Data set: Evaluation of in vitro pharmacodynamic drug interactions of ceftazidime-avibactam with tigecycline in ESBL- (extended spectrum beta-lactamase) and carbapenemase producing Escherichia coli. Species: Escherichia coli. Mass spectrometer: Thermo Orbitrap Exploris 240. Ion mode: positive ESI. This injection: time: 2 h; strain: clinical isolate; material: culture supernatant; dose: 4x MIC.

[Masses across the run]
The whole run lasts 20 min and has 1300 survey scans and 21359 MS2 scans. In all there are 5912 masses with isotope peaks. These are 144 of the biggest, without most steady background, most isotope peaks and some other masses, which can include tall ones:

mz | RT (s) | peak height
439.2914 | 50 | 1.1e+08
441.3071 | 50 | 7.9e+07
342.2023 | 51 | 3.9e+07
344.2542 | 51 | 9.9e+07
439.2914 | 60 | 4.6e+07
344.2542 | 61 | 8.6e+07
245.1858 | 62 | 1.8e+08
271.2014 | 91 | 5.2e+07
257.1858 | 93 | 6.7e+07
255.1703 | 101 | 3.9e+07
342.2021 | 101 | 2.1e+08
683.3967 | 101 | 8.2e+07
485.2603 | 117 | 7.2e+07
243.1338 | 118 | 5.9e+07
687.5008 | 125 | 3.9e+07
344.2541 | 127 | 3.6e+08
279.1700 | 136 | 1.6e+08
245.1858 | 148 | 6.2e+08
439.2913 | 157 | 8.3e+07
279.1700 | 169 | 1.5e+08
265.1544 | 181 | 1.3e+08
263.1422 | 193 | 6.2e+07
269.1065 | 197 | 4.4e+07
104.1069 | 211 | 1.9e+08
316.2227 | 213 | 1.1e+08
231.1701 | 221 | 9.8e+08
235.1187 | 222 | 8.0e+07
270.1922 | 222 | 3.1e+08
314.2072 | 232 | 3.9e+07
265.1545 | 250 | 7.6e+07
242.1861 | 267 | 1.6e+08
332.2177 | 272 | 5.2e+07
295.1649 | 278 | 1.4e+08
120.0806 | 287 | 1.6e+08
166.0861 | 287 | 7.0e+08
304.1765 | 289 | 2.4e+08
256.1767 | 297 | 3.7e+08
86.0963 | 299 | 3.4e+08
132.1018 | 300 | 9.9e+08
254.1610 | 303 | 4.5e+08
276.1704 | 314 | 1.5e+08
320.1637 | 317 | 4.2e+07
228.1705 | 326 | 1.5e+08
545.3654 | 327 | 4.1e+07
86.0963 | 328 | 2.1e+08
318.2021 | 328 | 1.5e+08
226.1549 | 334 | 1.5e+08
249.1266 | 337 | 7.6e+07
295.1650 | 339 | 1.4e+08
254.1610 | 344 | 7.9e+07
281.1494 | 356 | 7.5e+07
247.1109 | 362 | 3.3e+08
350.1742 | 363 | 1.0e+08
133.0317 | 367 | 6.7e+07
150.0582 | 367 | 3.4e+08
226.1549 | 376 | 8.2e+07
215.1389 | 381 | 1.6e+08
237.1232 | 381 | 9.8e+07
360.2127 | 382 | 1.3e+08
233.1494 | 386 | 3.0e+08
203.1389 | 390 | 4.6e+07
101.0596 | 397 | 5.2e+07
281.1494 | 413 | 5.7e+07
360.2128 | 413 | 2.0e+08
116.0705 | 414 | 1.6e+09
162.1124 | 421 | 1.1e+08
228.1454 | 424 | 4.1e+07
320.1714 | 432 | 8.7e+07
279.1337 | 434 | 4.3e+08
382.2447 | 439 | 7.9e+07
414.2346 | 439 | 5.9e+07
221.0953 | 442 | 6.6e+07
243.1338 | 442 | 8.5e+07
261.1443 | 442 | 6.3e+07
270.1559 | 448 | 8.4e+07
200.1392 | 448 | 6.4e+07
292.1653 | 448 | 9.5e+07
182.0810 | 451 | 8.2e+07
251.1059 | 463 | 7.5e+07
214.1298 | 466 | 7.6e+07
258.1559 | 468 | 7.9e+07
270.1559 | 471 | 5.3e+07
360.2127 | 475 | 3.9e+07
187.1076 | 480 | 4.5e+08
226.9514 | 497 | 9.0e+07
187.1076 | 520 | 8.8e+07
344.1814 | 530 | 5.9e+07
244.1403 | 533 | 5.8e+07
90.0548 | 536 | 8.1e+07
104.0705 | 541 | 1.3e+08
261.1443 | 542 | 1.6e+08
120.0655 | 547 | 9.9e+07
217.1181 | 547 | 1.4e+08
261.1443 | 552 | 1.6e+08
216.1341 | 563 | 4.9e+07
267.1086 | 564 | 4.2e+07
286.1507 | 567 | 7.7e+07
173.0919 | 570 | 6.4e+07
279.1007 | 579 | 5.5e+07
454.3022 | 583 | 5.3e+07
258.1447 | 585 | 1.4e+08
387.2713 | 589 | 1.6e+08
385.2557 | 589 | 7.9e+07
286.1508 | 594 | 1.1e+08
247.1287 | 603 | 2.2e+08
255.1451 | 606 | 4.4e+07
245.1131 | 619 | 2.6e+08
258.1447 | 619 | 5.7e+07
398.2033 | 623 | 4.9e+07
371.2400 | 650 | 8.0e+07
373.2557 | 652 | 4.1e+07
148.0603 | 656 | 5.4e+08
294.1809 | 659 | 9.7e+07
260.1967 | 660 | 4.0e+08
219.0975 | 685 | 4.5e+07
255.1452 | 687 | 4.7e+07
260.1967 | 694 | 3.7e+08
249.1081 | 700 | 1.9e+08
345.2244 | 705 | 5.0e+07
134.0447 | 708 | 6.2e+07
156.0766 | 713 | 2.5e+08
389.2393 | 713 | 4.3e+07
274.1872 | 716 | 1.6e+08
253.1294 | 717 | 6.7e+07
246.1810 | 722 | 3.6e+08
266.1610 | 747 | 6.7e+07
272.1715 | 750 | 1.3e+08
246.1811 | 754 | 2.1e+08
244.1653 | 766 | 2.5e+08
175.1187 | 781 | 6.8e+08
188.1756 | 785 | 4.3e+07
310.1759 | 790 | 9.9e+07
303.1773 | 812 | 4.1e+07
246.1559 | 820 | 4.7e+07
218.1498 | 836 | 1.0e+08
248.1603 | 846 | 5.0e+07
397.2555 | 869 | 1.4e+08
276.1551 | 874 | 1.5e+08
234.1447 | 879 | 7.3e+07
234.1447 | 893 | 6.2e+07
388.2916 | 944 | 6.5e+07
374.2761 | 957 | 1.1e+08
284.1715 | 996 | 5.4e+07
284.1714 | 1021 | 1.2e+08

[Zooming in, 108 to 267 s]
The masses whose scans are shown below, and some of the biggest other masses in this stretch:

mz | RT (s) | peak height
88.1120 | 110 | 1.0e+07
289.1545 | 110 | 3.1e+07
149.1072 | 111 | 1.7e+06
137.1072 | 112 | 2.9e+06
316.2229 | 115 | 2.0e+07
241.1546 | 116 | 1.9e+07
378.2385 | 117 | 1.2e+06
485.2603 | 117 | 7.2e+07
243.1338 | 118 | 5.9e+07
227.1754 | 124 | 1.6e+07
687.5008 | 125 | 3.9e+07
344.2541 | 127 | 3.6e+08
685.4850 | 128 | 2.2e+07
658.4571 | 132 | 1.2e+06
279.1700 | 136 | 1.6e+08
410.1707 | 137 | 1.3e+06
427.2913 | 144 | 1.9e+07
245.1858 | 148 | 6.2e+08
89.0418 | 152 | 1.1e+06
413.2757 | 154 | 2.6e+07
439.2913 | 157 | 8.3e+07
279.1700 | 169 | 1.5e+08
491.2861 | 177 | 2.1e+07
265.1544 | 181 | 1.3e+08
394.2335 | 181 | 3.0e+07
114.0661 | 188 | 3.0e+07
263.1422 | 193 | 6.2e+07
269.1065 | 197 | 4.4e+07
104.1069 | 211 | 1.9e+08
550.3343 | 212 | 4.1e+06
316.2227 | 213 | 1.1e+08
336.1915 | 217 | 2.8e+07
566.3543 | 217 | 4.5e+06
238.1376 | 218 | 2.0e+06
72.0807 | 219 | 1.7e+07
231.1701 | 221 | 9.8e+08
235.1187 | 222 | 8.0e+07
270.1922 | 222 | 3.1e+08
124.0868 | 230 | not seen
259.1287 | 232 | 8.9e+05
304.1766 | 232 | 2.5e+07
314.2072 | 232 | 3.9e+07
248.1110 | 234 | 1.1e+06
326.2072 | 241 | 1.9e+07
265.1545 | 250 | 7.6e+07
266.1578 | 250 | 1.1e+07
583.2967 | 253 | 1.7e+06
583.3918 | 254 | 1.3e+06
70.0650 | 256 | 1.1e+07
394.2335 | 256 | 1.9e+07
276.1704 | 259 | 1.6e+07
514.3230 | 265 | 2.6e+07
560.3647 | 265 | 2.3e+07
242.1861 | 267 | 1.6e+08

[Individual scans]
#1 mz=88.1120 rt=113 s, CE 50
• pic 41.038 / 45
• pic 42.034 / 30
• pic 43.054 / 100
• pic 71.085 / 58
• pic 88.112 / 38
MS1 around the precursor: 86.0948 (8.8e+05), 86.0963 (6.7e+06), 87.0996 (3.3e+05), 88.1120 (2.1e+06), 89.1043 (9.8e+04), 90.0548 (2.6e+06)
Composition C5H14N+; not identified further. Likely class: Organonitrogen compounds.
Fragment ions:
- 88.112 = precursor
- 71.085 = C5H11+
- 43.054 = C3H7+
- 41.038 = C3H5+

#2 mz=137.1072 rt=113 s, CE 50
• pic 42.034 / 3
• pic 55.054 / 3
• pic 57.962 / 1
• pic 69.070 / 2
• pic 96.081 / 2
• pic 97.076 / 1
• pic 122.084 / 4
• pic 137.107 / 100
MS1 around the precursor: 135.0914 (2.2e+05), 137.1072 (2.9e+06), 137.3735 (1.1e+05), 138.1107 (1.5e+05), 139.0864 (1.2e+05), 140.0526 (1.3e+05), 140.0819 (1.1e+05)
Composition C8H13N2+; not identified further.
Fragment ions:
- 137.107 = precursor
- 122.084 = C7H10N2+•
- 97.076 = C5H9N2+
- 96.081 = C6H10N+
- 69.070 = C5H9+
- 55.054 = C4H7+
- 42.034 = C2H4N+

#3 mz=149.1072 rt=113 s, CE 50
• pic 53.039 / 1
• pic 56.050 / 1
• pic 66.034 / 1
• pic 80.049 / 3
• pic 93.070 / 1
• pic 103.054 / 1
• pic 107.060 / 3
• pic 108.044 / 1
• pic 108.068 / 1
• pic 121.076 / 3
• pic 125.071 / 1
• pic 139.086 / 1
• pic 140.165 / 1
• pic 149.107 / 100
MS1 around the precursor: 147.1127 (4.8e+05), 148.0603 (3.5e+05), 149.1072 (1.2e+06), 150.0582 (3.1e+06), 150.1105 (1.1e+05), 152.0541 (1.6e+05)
Composition C9H13N2+; not identified further.
Fragment ions:
- 149.107 = precursor
- 121.076 = C7H9N2+
- 108.068 = C6H8N2+•
- 107.060 = C6H7N2+
- 103.054 = C8H7+
- 93.070 = C7H9+
- 80.049 = C5H6N+
- 66.034 = C4H4N+
- 56.050 = C3H6N+
- 53.039 = C4H5+

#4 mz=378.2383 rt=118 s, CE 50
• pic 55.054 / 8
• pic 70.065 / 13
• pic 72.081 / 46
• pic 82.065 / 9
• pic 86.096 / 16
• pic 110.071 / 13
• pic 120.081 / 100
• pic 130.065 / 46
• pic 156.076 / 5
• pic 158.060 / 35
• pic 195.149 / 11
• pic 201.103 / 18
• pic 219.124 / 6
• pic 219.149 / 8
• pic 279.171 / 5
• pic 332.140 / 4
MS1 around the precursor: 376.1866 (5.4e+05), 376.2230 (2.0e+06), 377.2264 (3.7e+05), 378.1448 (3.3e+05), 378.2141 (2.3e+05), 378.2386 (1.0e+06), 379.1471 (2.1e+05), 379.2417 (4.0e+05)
Ion C20H32N3O4+, likely [M+H]+ of C20H31N3O4; structure open.
Fragment ions:
- 279.171 = C15H23N2O3+
- 219.149 = C13H19N2O+
- 201.103 = C12H13N2O+
- 195.149 = C11H19N2O+
- 158.060 = C10H8NO+
- 156.076 = C6H10N3O2+
- 130.065 = C9H8N+
- 120.081 = C8H10N+
- 110.071 = C5H8N3+
- 86.096 = C5H12N+
- 82.065 = C5H8N+
- 72.081 = C4H10N+
- 70.065 = C4H8N+
- 55.054 = C4H7+

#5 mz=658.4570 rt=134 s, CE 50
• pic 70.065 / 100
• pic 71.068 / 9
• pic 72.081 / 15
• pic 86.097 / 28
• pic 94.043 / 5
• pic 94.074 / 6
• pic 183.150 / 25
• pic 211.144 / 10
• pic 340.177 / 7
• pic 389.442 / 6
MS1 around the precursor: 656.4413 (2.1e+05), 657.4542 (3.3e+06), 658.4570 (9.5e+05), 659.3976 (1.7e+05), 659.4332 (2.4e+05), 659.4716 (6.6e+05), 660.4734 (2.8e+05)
Fragments with one fitting formula: 86.097 C5H12N+, 72.081 C4H10N+, 70.065 C4H8N+.

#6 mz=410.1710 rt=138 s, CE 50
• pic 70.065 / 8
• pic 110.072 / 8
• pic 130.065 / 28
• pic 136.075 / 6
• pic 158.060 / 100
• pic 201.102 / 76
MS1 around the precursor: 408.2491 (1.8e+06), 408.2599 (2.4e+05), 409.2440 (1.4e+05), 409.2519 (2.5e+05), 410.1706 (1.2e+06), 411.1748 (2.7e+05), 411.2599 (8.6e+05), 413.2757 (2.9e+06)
Ion C22H24N3O5+, likely [M+H]+ of C22H23N3O5; structure open.
Fragment ions:
- 201.102 = C12H13N2O+
- 158.060 = C10H8NO+
- 136.075 = C8H10NO+
- 130.065 = C9H8N+
- 110.072 = C5H8N3+
- 70.065 = C4H8N+

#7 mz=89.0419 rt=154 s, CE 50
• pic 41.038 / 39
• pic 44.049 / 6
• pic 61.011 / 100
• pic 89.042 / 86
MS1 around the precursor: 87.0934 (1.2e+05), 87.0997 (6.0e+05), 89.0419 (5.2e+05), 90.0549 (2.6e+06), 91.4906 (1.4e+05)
Ion C4H9S+, likely [M+H]+ of C4H8S; structure open.
Fragment ions:
- 89.042 = precursor
- 61.011 = C2H5S+
- 41.038 = C3H5+
Structure candidates for C4H8S [M+H]+, most likely first:
- Tetrahydrothiophene, C1CCSC1, p=0.13
- 1-ethylidenethiirane, CC=S1CC1, p=0.04
- other, p=0.83

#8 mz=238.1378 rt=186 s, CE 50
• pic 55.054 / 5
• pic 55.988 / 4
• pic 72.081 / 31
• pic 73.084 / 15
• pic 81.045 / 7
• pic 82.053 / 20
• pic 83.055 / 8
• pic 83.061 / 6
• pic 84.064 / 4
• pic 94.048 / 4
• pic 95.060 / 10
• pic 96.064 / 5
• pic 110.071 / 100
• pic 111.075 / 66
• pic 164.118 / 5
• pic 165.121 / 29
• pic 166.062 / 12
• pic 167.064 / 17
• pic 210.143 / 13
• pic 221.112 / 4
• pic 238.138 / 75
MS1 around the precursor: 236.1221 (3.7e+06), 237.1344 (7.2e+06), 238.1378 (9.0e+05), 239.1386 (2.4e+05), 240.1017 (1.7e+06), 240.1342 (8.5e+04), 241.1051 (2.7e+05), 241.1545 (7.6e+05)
Losses from the precursor: CO to 210.143. Fragments with one fitting formula: 110.071 C5H8N3+, 95.060 C5H7N2+, 81.045 C4H5N2+, 72.081 C4H10N+.

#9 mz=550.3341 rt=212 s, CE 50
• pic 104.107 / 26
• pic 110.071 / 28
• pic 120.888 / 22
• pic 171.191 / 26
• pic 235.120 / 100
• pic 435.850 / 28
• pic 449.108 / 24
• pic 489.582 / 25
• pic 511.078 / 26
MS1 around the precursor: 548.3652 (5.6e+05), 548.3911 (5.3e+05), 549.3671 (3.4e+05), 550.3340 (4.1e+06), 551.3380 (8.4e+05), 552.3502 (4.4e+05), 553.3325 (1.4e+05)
Fragments with one fitting formula: 110.071 C5H8N3+, 104.107 C5H14NO+.

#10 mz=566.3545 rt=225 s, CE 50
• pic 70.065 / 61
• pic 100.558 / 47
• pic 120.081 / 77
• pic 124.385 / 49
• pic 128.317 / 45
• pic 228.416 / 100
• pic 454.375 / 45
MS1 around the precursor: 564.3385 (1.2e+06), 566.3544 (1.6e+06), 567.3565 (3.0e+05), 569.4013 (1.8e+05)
Tentative composition C28H48N5O7+. Much of the strong signal is not assigned to this ion.

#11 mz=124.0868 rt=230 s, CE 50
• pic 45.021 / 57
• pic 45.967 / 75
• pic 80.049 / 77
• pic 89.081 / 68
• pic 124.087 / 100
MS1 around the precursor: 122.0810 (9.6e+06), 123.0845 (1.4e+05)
Ion C6H10N3+, likely [M+H]+ of C6H9N3; structure open.

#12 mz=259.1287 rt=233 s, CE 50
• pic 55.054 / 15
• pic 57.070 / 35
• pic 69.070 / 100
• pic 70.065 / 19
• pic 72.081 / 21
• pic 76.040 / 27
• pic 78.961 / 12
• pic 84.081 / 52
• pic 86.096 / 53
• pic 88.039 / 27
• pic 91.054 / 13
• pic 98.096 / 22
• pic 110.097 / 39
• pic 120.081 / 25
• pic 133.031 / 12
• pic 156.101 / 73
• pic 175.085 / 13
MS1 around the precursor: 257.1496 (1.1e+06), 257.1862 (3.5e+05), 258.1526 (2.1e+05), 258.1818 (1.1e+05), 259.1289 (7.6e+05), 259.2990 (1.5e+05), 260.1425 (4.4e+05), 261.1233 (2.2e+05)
Ion C11H19N2O5+, likely [M+H]+ of C11H18N2O5; structure open. Likely class: Carboxylic acids and derivatives.
Fragment ions:
- 156.101 = C8H14NO2+
- 120.081 = C8H10N+
- 110.097 = C7H12N+
- 98.096 = C6H12N+
- 91.054 = C7H7+
- 88.039 = C3H6NO2+
- 86.096 = C5H12N+
- 84.081 = C5H10N+
- 76.040 = C2H6NO2+
- 72.081 = C4H10N+
- 70.065 = C4H8N+
- 69.070 = C5H9+
- 57.070 = C4H9+
- 55.054 = C4H7+

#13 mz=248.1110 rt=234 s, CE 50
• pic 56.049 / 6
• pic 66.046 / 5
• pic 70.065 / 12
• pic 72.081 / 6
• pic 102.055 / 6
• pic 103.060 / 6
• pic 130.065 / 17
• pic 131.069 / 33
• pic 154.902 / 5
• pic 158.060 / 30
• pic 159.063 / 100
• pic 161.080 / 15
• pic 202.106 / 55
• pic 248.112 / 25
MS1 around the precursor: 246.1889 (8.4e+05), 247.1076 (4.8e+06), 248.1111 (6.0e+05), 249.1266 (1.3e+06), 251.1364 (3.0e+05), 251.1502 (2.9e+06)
Tentative composition C13H15N2O3+. The selected precursor is its M+1 isotope peak.

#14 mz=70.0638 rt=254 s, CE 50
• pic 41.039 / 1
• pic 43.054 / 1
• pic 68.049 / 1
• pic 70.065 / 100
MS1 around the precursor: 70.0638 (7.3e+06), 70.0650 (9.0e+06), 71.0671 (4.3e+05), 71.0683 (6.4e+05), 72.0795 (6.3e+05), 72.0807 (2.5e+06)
Tentative composition C4H8N+.
Fragment ions:
- 70.065 = precursor
- 43.054 = C3H7+
- 41.039 = C3H5+

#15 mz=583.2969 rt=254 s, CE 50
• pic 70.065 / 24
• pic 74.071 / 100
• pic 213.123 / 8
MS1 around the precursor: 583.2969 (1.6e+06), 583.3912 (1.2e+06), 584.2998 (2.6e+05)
Tentative composition C27H43N4O10+. Another ion of the same compound would help confirm this.
Fragment ions:
- 213.123 = C10H17N2O3+
- 70.065 = C4H8N+

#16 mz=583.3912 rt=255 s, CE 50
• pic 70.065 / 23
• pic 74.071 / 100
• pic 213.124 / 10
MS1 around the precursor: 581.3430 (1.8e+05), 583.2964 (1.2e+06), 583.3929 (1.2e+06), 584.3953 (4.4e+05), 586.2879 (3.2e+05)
Fragments with one fitting formula: 74.071 C2H8N3+, 70.065 C4H8N+.

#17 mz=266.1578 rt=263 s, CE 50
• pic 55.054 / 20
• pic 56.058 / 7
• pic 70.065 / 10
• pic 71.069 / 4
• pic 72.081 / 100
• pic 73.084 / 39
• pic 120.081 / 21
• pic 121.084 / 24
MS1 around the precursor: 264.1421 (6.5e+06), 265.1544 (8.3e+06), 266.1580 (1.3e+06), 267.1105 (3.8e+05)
Ion C14H21N2O3+, likely [M+H]+ of C14H20N2O3; structure open. The selected precursor is its M+1 isotope peak.

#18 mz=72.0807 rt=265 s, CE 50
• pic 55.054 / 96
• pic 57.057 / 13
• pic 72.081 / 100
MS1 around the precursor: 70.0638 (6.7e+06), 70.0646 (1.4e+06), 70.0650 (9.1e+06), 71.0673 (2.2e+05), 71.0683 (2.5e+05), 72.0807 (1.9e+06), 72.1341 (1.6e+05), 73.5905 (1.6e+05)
Composition C4H10N+; not identified further. May be an in-source fragment.
Fragment ions:
- 72.081 = precursor
- 55.054 = C4H7+

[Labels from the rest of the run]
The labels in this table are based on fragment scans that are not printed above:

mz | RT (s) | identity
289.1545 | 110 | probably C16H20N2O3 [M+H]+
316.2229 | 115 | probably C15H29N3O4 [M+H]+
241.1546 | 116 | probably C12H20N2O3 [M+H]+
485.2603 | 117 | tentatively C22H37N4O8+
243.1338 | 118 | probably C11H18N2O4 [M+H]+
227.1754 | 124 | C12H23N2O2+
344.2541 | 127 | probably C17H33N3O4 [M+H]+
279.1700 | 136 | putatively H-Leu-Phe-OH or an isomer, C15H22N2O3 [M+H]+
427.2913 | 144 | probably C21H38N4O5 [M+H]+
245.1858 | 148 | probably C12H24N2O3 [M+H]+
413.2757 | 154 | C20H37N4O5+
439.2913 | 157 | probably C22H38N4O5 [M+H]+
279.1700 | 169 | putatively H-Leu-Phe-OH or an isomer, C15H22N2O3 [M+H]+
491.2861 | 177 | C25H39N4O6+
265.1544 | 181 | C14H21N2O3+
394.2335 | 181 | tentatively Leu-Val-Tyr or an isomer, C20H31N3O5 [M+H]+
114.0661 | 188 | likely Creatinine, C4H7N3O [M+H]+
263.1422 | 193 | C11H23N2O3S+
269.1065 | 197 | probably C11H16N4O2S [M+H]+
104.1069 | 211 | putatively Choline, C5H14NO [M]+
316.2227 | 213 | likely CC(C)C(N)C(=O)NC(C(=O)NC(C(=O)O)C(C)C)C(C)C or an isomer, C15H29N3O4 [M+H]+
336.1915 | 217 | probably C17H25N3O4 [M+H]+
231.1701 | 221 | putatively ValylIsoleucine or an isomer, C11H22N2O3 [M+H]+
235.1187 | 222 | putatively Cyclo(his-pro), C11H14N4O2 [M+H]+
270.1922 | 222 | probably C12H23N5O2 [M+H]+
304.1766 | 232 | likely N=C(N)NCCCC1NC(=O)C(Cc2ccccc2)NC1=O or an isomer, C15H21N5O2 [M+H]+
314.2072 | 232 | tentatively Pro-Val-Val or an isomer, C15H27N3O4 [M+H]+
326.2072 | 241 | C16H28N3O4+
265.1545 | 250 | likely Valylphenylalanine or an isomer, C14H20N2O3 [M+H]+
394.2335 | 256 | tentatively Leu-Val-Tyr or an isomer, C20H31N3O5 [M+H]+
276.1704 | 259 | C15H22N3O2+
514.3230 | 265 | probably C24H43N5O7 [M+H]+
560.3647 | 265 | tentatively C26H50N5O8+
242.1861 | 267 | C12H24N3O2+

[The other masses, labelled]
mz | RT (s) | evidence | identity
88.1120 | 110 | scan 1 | C5H14N+
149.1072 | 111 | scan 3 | C9H13N2+
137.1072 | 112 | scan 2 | C8H13N2+
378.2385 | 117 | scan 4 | probably C20H31N3O4 [M+H]+
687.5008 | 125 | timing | probably [2M+H]+ of the molecule that gives 344.2541 (C17H33N3O4)
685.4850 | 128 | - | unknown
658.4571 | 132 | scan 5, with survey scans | probably an isotope peak of 657.4538
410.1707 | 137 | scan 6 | probably C22H23N3O5 [M+H]+
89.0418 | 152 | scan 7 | probably C4H8S [M+H]+
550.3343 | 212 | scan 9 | unknown
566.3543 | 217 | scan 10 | tentatively C28H48N5O7+ (the spectrum may be mixed)
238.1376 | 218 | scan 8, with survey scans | probably an isotope peak of 237.1344
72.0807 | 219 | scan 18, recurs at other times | C4H10N+ (perhaps background, or a peak's tail)
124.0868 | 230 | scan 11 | probably C6H9N3 [M+H]+ (not in the survey scan, so doubtful)
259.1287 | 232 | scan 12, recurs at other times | probably C11H18N2O5 [M+H]+ (perhaps background, or a peak's tail)
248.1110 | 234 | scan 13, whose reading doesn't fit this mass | unknown
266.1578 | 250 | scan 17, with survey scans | probably an isotope peak of 265.1545
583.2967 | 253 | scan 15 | tentatively C27H43N4O10+
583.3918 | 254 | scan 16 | unknown
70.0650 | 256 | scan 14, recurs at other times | tentatively C4H8N+ (perhaps background, or a peak's tail)

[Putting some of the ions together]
- At 127 s, 2 masses probably come from one molecule, C17H33N3O4: 344.2541 [M+H]+ and 687.5008 [2M+H]+.